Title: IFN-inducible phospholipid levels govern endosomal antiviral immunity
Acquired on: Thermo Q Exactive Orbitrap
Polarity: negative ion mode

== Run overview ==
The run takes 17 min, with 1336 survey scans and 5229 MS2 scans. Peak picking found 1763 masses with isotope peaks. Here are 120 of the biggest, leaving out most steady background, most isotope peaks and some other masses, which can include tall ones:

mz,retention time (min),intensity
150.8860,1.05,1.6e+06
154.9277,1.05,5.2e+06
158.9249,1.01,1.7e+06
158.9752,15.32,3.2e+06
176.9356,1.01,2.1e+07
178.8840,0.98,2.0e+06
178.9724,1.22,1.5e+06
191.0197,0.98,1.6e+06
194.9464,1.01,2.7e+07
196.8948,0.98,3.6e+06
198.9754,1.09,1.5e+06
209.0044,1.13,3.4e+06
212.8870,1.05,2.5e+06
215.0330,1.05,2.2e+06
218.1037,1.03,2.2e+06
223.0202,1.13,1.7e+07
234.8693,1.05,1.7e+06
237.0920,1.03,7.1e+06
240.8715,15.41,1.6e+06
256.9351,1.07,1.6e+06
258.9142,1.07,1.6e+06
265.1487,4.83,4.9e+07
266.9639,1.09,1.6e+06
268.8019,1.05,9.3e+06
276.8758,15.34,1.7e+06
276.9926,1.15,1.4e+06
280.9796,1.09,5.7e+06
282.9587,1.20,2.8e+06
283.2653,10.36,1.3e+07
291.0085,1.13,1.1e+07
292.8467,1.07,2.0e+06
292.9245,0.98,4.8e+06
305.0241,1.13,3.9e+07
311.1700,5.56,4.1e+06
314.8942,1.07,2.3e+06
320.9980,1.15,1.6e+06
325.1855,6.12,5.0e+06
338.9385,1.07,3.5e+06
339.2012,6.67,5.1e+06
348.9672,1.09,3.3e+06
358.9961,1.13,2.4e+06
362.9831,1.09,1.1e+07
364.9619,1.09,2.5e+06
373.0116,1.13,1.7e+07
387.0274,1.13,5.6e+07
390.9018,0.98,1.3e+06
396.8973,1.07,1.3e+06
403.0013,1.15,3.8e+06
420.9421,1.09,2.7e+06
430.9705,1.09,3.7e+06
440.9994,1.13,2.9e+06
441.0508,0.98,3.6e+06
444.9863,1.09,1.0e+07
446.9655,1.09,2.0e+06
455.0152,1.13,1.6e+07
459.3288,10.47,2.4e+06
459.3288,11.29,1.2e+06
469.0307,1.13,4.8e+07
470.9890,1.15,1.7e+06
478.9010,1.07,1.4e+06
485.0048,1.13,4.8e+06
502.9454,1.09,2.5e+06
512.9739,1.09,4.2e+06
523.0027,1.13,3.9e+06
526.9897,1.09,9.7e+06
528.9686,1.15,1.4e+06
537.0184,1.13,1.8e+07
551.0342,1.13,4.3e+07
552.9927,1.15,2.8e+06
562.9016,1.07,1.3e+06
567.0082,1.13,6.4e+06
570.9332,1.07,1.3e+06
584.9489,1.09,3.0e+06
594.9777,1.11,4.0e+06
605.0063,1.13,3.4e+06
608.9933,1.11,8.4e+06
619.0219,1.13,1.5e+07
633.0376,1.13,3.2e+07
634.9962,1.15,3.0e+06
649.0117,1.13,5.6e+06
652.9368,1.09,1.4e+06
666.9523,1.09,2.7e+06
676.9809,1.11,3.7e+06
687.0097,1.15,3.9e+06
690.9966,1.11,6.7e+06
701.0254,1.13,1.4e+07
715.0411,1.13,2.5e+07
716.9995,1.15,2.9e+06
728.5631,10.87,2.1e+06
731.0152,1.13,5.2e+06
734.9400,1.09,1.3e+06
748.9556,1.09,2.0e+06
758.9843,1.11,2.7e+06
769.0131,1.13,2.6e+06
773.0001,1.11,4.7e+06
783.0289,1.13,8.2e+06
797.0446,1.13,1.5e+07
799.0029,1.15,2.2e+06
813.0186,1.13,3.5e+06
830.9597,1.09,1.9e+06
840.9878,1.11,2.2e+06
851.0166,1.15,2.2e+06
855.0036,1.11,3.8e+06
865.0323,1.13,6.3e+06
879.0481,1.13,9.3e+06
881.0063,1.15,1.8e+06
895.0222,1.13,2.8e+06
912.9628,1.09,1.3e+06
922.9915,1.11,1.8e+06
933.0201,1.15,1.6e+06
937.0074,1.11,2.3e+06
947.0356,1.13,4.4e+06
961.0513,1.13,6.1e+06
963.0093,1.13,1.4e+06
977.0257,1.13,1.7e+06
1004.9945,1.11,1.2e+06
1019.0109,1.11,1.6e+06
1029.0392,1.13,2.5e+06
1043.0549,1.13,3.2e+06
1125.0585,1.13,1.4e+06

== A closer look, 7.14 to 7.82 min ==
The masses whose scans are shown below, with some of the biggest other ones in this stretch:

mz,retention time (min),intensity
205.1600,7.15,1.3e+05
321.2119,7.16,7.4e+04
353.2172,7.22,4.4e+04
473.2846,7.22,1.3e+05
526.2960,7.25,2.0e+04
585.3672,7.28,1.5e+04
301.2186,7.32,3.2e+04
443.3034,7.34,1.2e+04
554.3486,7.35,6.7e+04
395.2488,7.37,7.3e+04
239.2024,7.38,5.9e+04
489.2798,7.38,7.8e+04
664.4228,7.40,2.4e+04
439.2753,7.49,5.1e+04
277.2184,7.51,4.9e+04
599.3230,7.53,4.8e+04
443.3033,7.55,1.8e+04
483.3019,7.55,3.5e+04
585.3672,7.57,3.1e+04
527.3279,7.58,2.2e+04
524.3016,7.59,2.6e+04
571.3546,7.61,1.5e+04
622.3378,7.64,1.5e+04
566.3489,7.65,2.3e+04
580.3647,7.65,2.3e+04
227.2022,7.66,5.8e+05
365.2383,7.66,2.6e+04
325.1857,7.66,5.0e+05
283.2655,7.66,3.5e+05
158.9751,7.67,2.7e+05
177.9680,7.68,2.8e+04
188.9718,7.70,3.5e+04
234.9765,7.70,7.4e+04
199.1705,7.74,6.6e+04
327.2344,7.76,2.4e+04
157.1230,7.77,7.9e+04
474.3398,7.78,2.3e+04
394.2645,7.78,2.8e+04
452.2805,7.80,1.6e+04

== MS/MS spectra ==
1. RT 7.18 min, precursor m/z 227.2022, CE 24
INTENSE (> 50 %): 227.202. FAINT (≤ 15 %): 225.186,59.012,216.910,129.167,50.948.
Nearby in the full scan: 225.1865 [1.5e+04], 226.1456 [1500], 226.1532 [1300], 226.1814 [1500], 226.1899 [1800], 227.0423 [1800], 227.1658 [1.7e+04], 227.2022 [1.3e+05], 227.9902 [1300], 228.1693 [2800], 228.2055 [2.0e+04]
Tentative composition C14H27O2-.

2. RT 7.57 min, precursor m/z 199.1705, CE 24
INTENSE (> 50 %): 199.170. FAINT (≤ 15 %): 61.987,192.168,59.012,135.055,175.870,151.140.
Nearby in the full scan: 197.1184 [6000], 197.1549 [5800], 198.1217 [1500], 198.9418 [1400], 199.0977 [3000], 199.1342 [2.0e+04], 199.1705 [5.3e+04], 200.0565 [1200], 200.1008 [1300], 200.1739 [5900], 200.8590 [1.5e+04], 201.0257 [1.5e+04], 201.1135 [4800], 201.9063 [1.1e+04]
Tentative composition C12H23O2-.

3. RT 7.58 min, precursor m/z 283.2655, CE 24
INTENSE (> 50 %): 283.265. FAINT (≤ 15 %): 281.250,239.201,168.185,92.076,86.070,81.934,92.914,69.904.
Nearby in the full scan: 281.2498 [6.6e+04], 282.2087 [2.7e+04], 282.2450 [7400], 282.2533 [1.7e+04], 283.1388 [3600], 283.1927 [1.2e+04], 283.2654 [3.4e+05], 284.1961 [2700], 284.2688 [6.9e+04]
The ion is C18H35O2-. This scan alone may not settle the call.

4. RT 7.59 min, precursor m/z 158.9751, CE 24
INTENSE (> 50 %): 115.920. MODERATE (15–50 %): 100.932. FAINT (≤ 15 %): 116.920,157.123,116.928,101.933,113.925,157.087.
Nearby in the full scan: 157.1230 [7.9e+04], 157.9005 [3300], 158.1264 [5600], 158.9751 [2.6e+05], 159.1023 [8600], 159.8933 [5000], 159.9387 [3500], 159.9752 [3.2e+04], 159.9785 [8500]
Likely inorganic or metal-containing ion.

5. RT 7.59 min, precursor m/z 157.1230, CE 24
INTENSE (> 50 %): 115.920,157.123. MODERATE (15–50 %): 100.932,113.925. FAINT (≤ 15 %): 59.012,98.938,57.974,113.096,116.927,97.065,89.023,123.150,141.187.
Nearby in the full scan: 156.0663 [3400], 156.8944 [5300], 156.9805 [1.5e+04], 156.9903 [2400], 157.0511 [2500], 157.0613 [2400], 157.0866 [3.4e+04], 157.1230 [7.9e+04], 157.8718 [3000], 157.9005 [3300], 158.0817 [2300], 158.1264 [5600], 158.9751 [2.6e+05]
Tentative composition C9H17O2-. Some main peaks are unassigned, so the spectrum may be mixed.

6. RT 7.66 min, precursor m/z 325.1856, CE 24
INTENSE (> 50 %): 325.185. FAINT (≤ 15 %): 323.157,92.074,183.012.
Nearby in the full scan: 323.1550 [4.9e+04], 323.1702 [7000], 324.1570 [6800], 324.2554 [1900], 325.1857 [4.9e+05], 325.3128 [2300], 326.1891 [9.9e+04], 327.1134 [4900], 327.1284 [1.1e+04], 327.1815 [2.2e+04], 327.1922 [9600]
Tentative composition C18H29O3S-. This scan alone may not settle the call.

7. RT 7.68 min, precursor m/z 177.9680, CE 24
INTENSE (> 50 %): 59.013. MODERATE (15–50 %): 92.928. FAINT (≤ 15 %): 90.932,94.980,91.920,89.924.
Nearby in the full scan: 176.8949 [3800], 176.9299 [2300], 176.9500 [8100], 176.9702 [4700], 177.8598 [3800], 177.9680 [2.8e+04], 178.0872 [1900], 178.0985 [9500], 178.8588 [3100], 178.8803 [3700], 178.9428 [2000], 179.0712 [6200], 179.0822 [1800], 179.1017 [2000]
Likely inorganic or metal-containing ion.

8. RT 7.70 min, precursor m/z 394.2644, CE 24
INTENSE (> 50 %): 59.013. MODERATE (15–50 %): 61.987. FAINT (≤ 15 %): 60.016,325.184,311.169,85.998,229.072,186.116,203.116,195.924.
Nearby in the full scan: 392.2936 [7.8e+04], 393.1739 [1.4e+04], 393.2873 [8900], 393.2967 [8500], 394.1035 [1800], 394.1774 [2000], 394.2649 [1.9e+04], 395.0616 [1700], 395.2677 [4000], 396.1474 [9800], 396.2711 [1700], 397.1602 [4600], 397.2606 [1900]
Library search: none. Tentative formulas, best first: C19H40NO5S- 0.10.

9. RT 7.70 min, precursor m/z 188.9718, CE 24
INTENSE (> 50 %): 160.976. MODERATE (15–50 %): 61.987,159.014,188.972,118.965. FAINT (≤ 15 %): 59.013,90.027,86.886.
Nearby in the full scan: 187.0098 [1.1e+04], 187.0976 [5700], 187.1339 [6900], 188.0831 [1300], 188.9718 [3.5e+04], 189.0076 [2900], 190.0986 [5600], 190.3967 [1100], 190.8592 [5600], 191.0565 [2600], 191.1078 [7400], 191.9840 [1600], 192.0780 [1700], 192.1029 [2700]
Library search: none. No confident formula. Neutral losses: CO to 160.976.

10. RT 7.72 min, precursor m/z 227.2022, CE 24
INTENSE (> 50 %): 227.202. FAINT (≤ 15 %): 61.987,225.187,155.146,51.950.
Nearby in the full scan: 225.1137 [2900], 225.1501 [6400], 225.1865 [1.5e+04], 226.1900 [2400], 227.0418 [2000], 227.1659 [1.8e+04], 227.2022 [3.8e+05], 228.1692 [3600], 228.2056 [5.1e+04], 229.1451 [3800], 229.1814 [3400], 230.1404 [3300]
Tentative composition C14H27O2-.

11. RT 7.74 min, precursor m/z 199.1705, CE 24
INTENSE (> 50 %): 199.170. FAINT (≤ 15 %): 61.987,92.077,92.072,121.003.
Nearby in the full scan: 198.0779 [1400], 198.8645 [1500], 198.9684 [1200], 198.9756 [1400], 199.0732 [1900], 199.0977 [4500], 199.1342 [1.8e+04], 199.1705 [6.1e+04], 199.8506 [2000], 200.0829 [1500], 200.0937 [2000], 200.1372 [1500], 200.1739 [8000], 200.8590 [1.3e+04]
The ion is C12H23O2-.

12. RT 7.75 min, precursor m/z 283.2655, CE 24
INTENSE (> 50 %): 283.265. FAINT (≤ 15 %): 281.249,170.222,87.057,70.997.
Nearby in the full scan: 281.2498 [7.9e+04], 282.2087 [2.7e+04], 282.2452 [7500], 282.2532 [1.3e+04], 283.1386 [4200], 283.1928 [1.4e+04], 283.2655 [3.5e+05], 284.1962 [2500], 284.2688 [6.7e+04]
Tentative composition C18H35O2-. Possibly formed in the source.

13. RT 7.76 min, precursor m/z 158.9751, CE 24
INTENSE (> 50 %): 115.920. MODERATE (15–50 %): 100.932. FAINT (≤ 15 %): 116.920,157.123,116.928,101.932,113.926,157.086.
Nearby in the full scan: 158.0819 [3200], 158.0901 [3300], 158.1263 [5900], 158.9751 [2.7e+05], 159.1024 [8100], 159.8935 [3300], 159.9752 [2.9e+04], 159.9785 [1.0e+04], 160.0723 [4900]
Likely inorganic or metal-containing ion.

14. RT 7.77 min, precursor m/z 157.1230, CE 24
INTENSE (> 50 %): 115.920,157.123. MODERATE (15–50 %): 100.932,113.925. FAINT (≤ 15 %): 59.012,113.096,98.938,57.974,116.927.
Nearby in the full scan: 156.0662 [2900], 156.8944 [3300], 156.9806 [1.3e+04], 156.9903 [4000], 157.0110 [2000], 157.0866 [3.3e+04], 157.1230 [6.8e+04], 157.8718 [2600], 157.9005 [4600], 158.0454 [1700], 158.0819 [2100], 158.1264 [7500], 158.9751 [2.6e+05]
Tentative composition C9H17O2-. Some main peaks are unassigned, so the spectrum may be mixed.

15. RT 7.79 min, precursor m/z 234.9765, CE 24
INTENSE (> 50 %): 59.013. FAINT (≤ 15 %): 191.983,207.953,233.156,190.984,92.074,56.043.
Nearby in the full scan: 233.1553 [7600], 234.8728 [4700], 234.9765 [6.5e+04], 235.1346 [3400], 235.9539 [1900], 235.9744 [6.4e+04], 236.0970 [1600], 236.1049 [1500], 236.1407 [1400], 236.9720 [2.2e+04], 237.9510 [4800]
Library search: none. Tentative formulas, best first: C6H4ClN2O6- 0.26.

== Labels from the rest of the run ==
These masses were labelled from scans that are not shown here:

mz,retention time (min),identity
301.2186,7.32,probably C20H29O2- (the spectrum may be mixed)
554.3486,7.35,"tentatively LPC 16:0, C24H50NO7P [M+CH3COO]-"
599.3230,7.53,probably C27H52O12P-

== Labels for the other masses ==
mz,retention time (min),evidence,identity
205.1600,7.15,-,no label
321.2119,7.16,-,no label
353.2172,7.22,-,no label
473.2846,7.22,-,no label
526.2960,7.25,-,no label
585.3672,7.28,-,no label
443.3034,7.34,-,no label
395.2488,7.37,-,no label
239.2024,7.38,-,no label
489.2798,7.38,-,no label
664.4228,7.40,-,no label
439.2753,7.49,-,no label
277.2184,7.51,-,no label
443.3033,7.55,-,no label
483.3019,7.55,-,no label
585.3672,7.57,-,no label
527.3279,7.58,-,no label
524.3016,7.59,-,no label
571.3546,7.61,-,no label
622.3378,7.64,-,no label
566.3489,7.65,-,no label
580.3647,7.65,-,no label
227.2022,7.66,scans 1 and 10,tentatively C14H27O2-
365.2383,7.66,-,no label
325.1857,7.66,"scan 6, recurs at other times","tentatively C18H29O3S- (perhaps background, or a peak's tail)"
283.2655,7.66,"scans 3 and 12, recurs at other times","probably C18H35O2- (perhaps background, or a peak's tail)"
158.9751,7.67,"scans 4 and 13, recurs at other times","probably an inorganic or metal-containing ion (perhaps background, or a peak's tail)"
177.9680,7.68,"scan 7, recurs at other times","probably an inorganic or metal-containing ion (perhaps background, or a peak's tail)"
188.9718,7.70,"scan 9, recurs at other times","no label (perhaps background, or a peak's tail)"
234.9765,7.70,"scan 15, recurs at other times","no label (perhaps background, or a peak's tail)"
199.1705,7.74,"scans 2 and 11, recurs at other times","tentatively C12H23O2- (perhaps background, or a peak's tail)"
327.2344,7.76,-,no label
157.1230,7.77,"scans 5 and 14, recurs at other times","tentatively C9H17O2- (the spectrum may be mixed) (perhaps background, or a peak's tail)"
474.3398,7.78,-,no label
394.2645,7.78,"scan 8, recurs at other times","no label (perhaps background, or a peak's tail)"
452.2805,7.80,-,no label